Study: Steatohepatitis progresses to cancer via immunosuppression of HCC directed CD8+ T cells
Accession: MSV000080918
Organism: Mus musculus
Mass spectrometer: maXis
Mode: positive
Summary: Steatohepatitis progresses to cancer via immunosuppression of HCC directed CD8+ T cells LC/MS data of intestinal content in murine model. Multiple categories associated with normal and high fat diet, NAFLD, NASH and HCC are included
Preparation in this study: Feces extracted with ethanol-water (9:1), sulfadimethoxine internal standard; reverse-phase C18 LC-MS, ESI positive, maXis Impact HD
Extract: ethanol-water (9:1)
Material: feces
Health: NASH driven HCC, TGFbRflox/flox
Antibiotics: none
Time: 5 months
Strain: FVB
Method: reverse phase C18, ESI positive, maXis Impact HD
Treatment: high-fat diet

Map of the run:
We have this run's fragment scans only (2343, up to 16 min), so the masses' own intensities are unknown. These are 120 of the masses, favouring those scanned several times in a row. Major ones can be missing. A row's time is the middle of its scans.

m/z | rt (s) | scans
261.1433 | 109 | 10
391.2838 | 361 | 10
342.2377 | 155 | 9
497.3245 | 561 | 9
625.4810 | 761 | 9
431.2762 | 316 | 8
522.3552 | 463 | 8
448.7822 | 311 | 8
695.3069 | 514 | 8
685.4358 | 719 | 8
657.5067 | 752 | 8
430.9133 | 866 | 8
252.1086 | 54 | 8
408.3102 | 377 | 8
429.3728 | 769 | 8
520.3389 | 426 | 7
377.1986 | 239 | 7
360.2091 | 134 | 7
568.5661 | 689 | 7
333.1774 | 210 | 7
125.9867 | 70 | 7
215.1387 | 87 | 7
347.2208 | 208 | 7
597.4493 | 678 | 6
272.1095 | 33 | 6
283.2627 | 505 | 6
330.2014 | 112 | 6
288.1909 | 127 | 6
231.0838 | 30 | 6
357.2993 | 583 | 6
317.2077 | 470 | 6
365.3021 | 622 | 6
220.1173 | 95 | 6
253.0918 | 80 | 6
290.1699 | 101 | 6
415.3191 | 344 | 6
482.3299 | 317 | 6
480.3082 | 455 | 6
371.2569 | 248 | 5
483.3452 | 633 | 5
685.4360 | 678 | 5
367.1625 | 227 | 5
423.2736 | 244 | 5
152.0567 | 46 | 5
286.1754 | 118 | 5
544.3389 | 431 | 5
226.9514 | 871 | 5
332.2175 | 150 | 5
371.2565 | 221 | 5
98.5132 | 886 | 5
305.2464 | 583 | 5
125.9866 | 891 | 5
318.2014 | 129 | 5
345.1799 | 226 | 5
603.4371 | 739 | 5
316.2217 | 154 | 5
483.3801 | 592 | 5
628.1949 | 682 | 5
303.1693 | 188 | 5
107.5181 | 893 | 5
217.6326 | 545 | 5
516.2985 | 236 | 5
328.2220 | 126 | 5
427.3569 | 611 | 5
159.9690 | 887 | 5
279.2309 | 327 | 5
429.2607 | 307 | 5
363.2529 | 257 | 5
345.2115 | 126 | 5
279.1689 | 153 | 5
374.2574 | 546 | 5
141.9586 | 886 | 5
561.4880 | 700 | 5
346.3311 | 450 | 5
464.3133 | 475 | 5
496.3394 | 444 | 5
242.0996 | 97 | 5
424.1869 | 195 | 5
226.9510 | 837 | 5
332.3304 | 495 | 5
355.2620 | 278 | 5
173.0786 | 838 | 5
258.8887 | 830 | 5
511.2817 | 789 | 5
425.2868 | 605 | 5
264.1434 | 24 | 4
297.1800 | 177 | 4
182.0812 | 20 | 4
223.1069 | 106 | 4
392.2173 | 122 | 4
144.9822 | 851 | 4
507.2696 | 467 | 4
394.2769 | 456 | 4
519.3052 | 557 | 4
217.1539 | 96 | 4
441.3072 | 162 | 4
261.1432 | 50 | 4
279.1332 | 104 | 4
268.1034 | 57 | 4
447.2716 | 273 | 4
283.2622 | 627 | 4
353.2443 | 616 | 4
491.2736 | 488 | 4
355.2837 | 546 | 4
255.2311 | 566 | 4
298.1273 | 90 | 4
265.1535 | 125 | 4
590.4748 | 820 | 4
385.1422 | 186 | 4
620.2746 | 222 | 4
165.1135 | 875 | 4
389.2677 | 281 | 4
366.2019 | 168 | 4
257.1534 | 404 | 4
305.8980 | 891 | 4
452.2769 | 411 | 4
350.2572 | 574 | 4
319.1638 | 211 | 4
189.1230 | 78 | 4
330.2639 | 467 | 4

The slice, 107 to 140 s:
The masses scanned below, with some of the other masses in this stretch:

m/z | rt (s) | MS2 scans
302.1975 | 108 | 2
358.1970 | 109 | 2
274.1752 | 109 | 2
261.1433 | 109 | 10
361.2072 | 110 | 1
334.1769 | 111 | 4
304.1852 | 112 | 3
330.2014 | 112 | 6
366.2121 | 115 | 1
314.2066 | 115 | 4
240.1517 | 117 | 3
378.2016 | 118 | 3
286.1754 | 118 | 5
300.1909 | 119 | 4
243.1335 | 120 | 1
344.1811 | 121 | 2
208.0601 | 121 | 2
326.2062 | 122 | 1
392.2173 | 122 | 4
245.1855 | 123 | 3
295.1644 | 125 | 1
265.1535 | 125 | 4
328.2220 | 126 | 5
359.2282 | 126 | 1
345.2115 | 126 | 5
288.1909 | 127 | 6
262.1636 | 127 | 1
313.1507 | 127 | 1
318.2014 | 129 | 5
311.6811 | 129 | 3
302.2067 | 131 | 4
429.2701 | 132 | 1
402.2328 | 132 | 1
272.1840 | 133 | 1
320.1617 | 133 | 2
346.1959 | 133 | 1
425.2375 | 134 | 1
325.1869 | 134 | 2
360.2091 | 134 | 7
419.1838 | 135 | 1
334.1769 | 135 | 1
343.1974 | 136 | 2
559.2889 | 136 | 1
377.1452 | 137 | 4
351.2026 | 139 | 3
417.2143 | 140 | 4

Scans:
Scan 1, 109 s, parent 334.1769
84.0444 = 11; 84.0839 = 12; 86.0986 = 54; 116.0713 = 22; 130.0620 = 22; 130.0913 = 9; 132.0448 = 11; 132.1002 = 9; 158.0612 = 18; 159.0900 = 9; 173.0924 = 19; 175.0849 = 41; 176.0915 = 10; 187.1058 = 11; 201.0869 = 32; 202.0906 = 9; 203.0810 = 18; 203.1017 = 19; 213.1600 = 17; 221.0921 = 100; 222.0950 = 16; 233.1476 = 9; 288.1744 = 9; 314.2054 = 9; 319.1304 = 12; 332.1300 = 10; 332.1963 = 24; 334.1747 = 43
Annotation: Likely formula C17H23N3O4 ([M+H]+, ion C17H24N3O4+). This scan alone may not settle the call. Estimated probability 0.84.
Annotated peaks: m/z 84.0444 C4H6NO+; m/z 116.0713 C5H10NO2+; m/z 130.0620 C4H8N3O2+; m/z 132.0448 C8H6NO+; m/z 173.0924 C7H13N2O3+; m/z 176.0915 C7H14NO4+; m/z 201.0869 C8H13N2O4+; m/z 203.0810 C11H11N2O2+; m/z 203.1017 C8H15N2O4+; m/z 213.1600 C11H21N2O2+; m/z 221.0921 C11H13N2O3+; m/z 334.1747 C17H24N3O4+ precursor

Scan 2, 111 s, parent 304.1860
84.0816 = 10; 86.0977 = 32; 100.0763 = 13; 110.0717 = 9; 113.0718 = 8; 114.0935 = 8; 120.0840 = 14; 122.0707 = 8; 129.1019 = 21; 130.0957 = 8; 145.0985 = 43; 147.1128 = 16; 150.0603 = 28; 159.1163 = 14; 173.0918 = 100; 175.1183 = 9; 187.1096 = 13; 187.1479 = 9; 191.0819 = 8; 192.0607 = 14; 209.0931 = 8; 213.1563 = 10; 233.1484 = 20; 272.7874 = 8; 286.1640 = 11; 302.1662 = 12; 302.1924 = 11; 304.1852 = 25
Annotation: Tentative composition C13H26N3O5+. Estimated probability 0.61.
Annotated peaks: m/z 84.0816 C5H10N+; m/z 100.0763 C5H10NO+; m/z 110.0717 C5H8N3+; m/z 113.0718 C5H9N2O+; m/z 122.0707 C6H8N3+; m/z 129.1019 C6H13N2O+; m/z 147.1128 C6H15N2O2+; m/z 159.1163 C12H15+; m/z 173.0918 C7H13N2O3+; m/z 187.1096 C11H13N3+•; m/z 191.0819 C10H11N2O2+; m/z 192.0607 C5H10N3O5+; m/z 209.0931 C10H13N2O3+; m/z 233.1484 C10H21N2O4+ loss of C3H5NO; m/z 304.1852 C13H26N3O5+ precursor

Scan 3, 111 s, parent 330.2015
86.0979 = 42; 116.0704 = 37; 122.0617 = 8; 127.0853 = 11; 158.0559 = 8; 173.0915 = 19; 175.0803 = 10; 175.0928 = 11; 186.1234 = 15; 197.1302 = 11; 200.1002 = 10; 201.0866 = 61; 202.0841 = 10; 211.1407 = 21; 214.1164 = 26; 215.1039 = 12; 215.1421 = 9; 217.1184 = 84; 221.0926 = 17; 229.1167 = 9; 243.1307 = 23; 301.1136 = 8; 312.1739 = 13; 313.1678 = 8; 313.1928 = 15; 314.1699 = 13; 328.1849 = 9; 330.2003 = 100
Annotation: Tentative composition C15H28N3O5+. Estimated probability 0.59.
Ranked candidates for C15H27N3O5 [M+H]+: 0.14 Ile-Thr-Pro, CCC(C)C(N)C(=O)NC(C(=O)N1CCCC1C(=O)O)C(C)O; 0.09 Leu-Thr-Pro, CC(C)CC(N)C(=O)NC(C(=O)N1CCCC1C(=O)O)C(C)O; 0.08 Leu-Pro-Thr, CC(C)CC(N)C(=O)N1CCCC1C(=O)NC(C(=O)O)C(C)O; 0.04 Ile-Pro-Thr, CCC(C)C(N)C(=O)N1CCCC1C(=O)NC(C(=O)O)C(C)O; 0.65 not listed
Annotated peaks: m/z 116.0704 C5H10NO2+; m/z 127.0853 C6H11N2O+; m/z 158.0559 C5H8N3O3+; m/z 173.0915 C7H13N2O3+; m/z 186.1234 C8H16N3O2+; m/z 201.0866 C8H13N2O4+; m/z 215.1039 C9H15N2O4+; m/z 215.1421 C13H17N3+•; m/z 217.1184 C9H17N2O4+; m/z 229.1167 C10H17N2O4+; m/z 314.1699 C14H24N3O5+ loss of CH4; m/z 330.2003 C15H28N3O5+ precursor

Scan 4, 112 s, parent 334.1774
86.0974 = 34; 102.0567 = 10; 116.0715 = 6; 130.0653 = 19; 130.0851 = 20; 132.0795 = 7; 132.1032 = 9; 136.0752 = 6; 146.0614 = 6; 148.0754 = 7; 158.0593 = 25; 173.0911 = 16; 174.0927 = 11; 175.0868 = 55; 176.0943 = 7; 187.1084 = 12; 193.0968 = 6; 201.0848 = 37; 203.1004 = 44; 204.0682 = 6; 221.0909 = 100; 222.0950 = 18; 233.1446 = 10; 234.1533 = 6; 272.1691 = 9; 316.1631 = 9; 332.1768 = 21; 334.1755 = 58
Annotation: Likely formula C17H23N3O4 ([M+H]+, ion C17H24N3O4+). This scan alone may not settle the call. Estimated probability 0.78.
Annotated peaks: m/z 86.0974 C5H12N+; m/z 116.0715 C5H10NO2+; m/z 130.0653 C9H8N+; m/z 130.0851 C6H12NO2+; m/z 136.0752 C8H10NO+; m/z 148.0754 C9H10NO+; m/z 158.0593 C10H8NO+; m/z 173.0911 C7H13N2O3+; m/z 175.0868 C10H11N2O+; m/z 187.1084 C8H15N2O3+; m/z 193.0968 C10H13N2O2+; m/z 221.0909 C11H13N2O3+; m/z 316.1631 C17H22N3O3+ loss of H2O; m/z 334.1755 C17H24N3O4+ precursor

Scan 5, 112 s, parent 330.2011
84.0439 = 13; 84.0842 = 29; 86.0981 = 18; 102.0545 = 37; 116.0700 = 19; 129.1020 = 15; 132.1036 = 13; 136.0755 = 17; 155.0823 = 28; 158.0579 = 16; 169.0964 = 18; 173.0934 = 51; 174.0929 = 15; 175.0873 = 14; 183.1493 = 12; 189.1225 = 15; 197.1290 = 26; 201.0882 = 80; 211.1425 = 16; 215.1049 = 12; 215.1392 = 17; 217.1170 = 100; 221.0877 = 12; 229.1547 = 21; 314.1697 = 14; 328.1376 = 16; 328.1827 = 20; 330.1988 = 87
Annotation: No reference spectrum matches. Formula: undetermined. By mass alone: 116.0700 C5H10NO2+, 102.0545 C4H8NO2+, 84.0439 C4H6NO+.

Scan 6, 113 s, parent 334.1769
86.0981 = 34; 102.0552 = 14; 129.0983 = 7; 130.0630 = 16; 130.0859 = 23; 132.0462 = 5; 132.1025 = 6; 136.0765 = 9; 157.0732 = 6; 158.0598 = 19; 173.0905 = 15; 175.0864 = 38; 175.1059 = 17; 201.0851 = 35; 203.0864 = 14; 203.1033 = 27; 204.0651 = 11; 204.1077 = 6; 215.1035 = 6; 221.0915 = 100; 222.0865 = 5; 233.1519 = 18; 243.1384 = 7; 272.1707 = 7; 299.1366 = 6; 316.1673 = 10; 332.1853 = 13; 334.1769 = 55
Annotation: Likely formula C17H23N3O4 ([M+H]+, ion C17H24N3O4+). This scan alone may not settle the call. Estimated probability 0.78.
Annotated peaks: m/z 102.0552 C4H8NO2+; m/z 130.0859 C6H12NO2+; m/z 132.1025 C6H14NO2+; m/z 136.0765 C8H10NO+; m/z 158.0598 C10H8NO+; m/z 175.0864 C10H11N2O+; m/z 203.0864 C16H11+; m/z 203.1033 C8H15N2O4+; m/z 204.0651 C11H10NO3+; m/z 215.1035 C9H15N2O4+; m/z 221.0915 C11H13N2O3+; m/z 222.0865 C10H12N3O3+; m/z 243.1384 C16H19O2+ loss of CH5N3O2; m/z 316.1673 C17H22N3O3+ loss of H2O; m/z 334.1769 C17H24N3O4+ precursor

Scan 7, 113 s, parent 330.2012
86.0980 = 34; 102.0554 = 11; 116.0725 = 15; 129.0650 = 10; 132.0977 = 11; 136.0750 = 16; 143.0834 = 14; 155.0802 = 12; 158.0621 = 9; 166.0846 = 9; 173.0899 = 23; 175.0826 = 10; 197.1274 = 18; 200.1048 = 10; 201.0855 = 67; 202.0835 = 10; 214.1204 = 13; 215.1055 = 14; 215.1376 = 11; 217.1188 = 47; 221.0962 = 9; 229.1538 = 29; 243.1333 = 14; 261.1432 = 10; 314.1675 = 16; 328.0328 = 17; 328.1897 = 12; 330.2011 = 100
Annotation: Likely formula C15H27N3O5 ([M+H]+, ion C15H28N3O5+). This scan alone may not settle the call. Estimated probability 0.76.
Ranked candidates for C15H27N3O5 [M+H]+: 0.15 Ile-Pro-Thr, CCC(C)C(N)C(=O)N1CCCC1C(=O)NC(C(=O)O)C(C)O; 0.07 Leu-Pro-Thr, CC(C)CC(N)C(=O)N1CCCC1C(=O)NC(C(=O)O)C(C)O; 0.05 Thr-Pro-Ile, CCC(C)C(NC(=O)C1CCCN1C(=O)C(N)C(C)O)C(=O)O; 0.73 not listed
Annotated peaks: m/z 102.0554 C4H8NO2+; m/z 129.0650 C5H9N2O2+; m/z 136.0750 C8H10NO+; m/z 197.1274 C10H17N2O2+; m/z 201.0855 C8H13N2O4+; m/z 215.1055 C14H15O2+; m/z 215.1376 C10H19N2O3+; m/z 217.1188 C9H17N2O4+; m/z 229.1538 C11H21N2O3+; m/z 243.1333 C11H19N2O4+ loss of C4H9NO; m/z 261.1432 C11H21N2O5+ loss of C4H7N; m/z 330.2011 C15H28N3O5+ precursor

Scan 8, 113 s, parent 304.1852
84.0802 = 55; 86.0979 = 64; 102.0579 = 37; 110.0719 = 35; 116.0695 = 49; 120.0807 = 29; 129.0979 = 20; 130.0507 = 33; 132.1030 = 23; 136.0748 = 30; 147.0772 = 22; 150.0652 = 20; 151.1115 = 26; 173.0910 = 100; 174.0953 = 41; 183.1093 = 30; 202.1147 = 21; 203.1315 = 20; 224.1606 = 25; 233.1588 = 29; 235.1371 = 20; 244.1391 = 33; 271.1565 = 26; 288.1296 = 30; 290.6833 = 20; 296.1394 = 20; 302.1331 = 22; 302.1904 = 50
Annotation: Tentative composition C13H26N3O5+. This scan alone may not settle the call.

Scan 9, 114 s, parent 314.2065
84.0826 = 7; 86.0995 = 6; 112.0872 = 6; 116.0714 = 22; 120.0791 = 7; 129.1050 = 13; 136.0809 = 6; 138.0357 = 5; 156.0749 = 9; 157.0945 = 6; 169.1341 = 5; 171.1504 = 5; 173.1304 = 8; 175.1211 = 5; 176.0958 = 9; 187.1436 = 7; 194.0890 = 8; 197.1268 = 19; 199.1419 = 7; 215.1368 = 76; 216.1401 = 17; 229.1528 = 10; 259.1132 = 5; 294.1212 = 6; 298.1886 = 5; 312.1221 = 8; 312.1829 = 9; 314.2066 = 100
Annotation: Ion formula C15H28N3O4+; adduct and structure open. This scan alone may not settle the call.

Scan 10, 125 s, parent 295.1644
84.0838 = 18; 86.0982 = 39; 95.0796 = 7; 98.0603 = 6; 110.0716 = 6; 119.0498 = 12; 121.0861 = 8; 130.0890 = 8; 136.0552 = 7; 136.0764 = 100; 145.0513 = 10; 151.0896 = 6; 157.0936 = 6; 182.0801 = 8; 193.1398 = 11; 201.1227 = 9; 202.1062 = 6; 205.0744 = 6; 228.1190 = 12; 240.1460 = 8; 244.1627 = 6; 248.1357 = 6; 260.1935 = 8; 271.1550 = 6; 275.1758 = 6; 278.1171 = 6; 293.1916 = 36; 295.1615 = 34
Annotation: Likely formula C15H22N2O4 ([M+H]+, ion C15H23N2O4+). Estimated probability 0.98. Likely class: Carboxylic acids and derivatives.
Annotated peaks: m/z 98.0603 C5H8NO+; m/z 119.0498 C8H7O+; m/z 121.0861 C5H13O3+; m/z 136.0764 C8H10NO+; m/z 145.0513 C9H7NO+•; m/z 182.0801 C9H12NO3+; m/z 201.1227 C9H17N2O3+ loss of C6H6O; m/z 202.1062 C9H16NO4+ loss of C6H7N

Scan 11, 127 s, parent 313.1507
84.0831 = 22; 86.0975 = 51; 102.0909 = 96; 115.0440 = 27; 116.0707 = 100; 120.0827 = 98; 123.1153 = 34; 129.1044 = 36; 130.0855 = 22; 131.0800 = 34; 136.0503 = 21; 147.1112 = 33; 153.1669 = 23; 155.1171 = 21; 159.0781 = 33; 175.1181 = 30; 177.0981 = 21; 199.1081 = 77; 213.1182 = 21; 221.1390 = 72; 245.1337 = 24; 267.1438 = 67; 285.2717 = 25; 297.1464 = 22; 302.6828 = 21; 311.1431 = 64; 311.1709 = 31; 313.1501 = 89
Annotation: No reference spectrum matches. Formula: undetermined. By mass alone: 116.0707 C5H10NO2+, 86.0975 C5H12N+.

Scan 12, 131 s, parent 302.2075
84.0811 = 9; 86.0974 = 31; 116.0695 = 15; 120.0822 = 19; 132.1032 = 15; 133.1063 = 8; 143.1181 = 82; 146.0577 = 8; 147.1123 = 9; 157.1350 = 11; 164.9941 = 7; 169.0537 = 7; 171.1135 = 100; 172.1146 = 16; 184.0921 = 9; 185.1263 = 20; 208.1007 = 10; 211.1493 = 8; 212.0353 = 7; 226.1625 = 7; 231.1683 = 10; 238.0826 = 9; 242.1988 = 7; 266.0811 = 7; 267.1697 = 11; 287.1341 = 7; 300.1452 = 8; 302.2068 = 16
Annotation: Likely formula C14H27N3O4 ([M+H]+, ion C14H28N3O4+). This scan alone may not settle the call. Estimated probability 0.93.
Ranked candidates for C14H27N3O4 [M+H]+: 0.16 Ala-Leu-Val, CC(C)CC(NC(=O)C(C)N)C(=O)NC(C(=O)O)C(C)C; 0.08 Ala-Ile-Val, CCC(C)C(NC(=O)C(C)N)C(=O)NC(C(=O)O)C(C)C; 0.03 Ala-Val-Leu, CC(C)CC(NC(=O)C(NC(=O)C(C)N)C(C)C)C(=O)O; 0.73 not listed
Annotated peaks: m/z 84.0811 C5H10N+; m/z 86.0974 C5H12N+; m/z 116.0695 C5H10NO2+; m/z 143.1181 C7H15N2O+; m/z 147.1123 C6H15N2O2+; m/z 171.1135 C8H15N2O2+; m/z 267.1697 C14H23N2O3+ loss of H2O + NH3; m/z 302.2068 C14H28N3O4+ precursor

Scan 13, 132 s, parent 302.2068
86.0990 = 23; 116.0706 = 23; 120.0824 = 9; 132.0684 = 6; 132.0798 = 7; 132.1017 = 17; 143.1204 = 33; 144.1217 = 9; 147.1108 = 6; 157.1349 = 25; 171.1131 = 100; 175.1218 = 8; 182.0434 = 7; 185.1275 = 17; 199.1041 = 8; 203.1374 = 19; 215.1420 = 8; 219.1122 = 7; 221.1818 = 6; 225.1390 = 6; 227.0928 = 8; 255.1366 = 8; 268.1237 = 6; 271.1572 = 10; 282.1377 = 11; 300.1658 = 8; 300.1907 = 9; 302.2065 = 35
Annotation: Likely formula C14H27N3O4 ([M+H]+, ion C14H28N3O4+). Estimated probability 0.75.
Ranked candidates for C14H27N3O4 [M+H]+: 0.10 Gly-Ile-Leu, CCC(C)C(NC(=O)CN)C(=O)NC(CC(C)C)C(=O)O; 0.08 Gly-Ile-Ile, CCC(C)C(NC(=O)C(NC(=O)CN)C(C)CC)C(=O)O; 0.07 Ala-Val-Ile, CCC(C)C(NC(=O)C(NC(=O)C(C)N)C(C)C)C(=O)O; 0.05 Gly-Leu-Ile, CCC(C)C(NC(=O)C(CC(C)C)NC(=O)CN)C(=O)O; 0.05 Gly-Leu-Leu, CC(C)CC(NC(=O)C(CC(C)C)NC(=O)CN)C(=O)O; 0.65 not listed
Annotated peaks: m/z 116.0706 C5H10NO2+; m/z 132.0798 C9H10N+; m/z 132.1017 C6H14NO2+; m/z 171.1131 C8H15N2O2+; m/z 175.1218 C11H15N2+; m/z 185.1275 C9H17N2O2+; m/z 203.1374 C9H19N2O3+ loss of C5H9NO; m/z 302.2065 C14H28N3O4+ precursor

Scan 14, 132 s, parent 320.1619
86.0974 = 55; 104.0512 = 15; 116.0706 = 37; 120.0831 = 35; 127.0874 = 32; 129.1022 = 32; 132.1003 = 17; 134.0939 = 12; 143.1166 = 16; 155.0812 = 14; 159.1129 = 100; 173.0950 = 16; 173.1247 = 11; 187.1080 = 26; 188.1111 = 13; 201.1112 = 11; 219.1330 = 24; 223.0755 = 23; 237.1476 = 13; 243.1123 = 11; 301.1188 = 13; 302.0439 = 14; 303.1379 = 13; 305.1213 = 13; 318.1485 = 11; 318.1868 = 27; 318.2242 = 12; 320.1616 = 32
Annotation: Tentative composition C16H22N3O4+. This scan alone may not settle the call. Estimated probability 0.59.
Ranked candidates for C16H21N3O4 [M+H]+: 0.05 Gly-Phe-Pro, NCC(=O)NC(Cc1ccccc1)C(=O)N1CCCC1C(=O)O; 0.05 Gly-Pro-Phe, NCC(=O)N1CCCC1C(=O)NC(Cc1ccccc1)C(=O)O; 0.90 not listed
Annotated peaks: m/z 86.0974 C5H12N+; m/z 116.0706 C5H10NO2+; m/z 127.0874 C6H11N2O+; m/z 129.1022 C6H13N2O+; m/z 155.0812 C7H11N2O2+; m/z 159.1129 C7H15N2O2+; m/z 187.1080 C8H15N2O3+; m/z 201.1112 C10H17O4+; m/z 223.0755 C15H11O2+; m/z 237.1476 C14H21O3+ loss of C2HN3O; m/z 243.1123 C14H15N2O2+ loss of C2H7NO2; m/z 320.1616 C16H22N3O4+ precursor

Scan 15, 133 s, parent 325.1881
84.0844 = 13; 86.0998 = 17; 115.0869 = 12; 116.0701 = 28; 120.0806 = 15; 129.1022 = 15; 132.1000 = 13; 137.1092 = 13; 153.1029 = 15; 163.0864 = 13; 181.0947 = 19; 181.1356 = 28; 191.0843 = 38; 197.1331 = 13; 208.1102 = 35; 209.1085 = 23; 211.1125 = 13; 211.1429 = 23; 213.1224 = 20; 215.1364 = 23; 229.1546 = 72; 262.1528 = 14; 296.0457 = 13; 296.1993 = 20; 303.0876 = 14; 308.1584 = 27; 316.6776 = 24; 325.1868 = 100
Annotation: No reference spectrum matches. Tentative formulas, best first: C15H25N4O4+, score 0.32. By mass alone: 153.1029 C8H13N2O+, 120.0806 C8H10N+, 116.0701 C5H10NO2+, 115.0869 C5H11N2O+.

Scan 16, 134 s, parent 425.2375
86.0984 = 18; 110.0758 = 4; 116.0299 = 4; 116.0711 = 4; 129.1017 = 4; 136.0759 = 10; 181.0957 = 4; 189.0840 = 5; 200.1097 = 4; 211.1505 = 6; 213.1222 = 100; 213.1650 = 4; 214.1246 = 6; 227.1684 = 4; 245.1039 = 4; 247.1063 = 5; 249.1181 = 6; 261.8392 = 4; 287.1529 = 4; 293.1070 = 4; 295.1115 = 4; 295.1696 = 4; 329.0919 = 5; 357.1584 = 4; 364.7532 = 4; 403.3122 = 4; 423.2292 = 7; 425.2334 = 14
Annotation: Tentative composition C20H33N4O6+. This scan alone may not settle the call. Estimated probability 0.68.
Annotated peaks: m/z 136.0759 C8H10NO+; m/z 213.1222 C10H17N2O3+; m/z 247.1063 C13H15N2O3+; m/z 249.1181 C8H17N4O5+

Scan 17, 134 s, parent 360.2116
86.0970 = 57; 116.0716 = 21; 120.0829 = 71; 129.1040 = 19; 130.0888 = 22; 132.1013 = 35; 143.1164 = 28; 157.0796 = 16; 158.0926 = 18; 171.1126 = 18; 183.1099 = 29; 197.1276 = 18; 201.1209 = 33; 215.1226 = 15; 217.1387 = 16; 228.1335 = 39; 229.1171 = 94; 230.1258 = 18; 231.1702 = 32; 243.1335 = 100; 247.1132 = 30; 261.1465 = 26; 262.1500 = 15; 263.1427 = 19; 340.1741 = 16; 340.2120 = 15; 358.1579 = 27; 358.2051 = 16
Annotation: Likely formula C16H29N3O6 ([M+H]+, ion C16H30N3O6+). This scan alone may not settle the call. Estimated probability 0.92.
Annotated peaks: m/z 86.0970 C5H12N+; m/z 116.0716 C5H10NO2+; m/z 132.1013 C6H14NO2+; m/z 158.0926 C6H12N3O2+; m/z 171.1126 C8H15N2O2+; m/z 197.1276 C10H17N2O2+; m/z 228.1335 C10H18N3O3+; m/z 229.1171 C10H17N2O4+; m/z 231.1702 C11H23N2O3+; m/z 243.1335 C11H19N2O4+; m/z 261.1465 C14H19N3O2+•

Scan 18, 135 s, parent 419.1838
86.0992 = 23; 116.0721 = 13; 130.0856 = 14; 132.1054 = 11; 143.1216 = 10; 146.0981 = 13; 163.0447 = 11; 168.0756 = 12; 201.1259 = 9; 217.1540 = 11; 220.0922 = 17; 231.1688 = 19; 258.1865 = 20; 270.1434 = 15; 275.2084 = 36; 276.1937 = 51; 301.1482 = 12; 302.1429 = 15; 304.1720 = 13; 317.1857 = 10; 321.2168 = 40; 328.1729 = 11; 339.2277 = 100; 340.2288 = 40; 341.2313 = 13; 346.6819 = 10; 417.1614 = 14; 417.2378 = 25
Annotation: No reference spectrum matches. Formula: undetermined. Mass differences fit SO3 to 339.2277.

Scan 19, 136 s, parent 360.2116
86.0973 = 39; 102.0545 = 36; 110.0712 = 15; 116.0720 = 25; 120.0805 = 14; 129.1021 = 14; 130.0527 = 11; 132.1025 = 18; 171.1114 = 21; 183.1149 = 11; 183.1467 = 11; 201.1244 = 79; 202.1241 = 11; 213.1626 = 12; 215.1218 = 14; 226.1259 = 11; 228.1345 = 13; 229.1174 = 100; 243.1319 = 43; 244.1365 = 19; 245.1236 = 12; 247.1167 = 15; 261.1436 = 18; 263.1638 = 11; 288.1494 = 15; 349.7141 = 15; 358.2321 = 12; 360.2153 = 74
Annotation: Likely formula C16H29N3O6 ([M+H]+, ion C16H30N3O6+). Estimated probability 0.74.
Ranked candidates for C16H29N3O6 [M+H]+: 0.19 Val-Glu-Ile, CCC(C)C(NC(=O)C(CCC(=O)O)NC(=O)C(N)C(C)C)C(=O)O; 0.09 Val-Glu-Leu, CC(C)CC(NC(=O)C(CCC(=O)O)NC(=O)C(N)C(C)C)C(=O)O; 0.07 Glu-Val-Leu, CC(C)CC(NC(=O)C(NC(=O)C(N)CCC(=O)O)C(C)C)C(=O)O; 0.04 CCCC(N)C(=O)NC(CCC(=O)O)C(=O)NC(C(=O)O)C(C)CC (in silico); 0.61 not listed
Annotated peaks: m/z 86.0973 C5H12N+; m/z 102.0545 C4H8NO2+; m/z 110.0712 C5H8N3+; m/z 120.0805 C8H10N+; m/z 129.1021 C6H13N2O+; m/z 130.0527 C8H6N2+•; m/z 132.1025 C6H14NO2+; m/z 201.1244 C9H17N2O3+; m/z 228.1345 C10H18N3O3+; m/z 229.1174 C10H17N2O4+; m/z 247.1167 C11H19O6+; m/z 261.1436 C11H21N2O5+ loss of C5H9NO; m/z 263.1638 C14H21N3O2+•; m/z 360.2153 C16H30N3O6+ precursor

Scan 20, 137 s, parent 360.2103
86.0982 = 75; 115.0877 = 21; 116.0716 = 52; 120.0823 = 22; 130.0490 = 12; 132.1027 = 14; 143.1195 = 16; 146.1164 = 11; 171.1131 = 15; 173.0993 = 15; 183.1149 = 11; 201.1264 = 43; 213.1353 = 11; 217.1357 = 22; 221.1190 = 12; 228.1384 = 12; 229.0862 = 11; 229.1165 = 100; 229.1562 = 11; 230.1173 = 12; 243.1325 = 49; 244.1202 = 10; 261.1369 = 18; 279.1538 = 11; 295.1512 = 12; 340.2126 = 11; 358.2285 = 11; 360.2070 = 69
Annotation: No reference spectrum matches. Formula: undetermined. By mass alone: 132.1027 C6H14NO2+, 116.0716 C5H10NO2+, 115.0877 C5H11N2O+.

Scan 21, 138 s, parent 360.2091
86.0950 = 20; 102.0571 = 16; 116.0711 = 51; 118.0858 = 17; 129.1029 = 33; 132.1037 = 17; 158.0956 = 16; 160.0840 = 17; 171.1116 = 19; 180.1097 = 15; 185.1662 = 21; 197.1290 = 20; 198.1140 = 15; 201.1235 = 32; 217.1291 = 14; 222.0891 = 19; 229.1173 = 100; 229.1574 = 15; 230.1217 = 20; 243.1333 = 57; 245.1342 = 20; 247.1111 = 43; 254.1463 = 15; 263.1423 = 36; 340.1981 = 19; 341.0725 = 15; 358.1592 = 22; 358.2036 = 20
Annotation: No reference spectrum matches. Formula: undetermined. By mass alone: 129.1029 C6H13N2O+, 118.0858 C5H12NO2+, 116.0711 C5H10NO2+.

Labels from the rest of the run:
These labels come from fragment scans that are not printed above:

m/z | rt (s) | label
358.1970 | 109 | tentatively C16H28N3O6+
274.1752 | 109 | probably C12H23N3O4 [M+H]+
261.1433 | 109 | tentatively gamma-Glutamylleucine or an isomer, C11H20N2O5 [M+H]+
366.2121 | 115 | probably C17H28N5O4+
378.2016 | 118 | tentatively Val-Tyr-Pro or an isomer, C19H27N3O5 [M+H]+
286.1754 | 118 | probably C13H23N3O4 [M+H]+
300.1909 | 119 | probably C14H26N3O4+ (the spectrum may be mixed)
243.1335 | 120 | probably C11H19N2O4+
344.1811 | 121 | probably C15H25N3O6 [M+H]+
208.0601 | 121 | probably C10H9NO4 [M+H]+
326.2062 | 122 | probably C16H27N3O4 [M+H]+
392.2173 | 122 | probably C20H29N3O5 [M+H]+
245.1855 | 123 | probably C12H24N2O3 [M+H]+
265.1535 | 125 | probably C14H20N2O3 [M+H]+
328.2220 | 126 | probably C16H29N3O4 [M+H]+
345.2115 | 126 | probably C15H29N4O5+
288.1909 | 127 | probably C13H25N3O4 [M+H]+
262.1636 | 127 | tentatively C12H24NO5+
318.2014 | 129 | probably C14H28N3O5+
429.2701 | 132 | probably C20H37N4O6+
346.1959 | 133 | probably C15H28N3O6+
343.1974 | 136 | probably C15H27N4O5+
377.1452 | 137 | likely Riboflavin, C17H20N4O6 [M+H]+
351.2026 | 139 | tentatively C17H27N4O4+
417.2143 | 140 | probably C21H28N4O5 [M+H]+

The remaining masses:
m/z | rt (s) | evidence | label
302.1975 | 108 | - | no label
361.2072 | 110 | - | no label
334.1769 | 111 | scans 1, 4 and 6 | probably C17H23N3O4 [M+H]+
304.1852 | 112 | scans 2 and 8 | tentatively C13H26N3O5+
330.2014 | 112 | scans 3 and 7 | probably C15H27N3O5 [M+H]+
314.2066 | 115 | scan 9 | probably C15H28N3O4+
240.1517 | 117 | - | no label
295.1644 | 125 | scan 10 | probably C15H22N2O4 [M+H]+
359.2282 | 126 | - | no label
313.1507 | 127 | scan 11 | no label
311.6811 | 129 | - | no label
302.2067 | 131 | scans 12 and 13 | probably C14H27N3O4 [M+H]+
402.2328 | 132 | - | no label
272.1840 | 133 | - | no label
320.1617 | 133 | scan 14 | tentatively C16H22N3O4+
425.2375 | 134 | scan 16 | tentatively C20H33N4O6+
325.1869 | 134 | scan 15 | no label
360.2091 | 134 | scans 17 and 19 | probably C16H29N3O6 [M+H]+
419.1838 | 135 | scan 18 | no label
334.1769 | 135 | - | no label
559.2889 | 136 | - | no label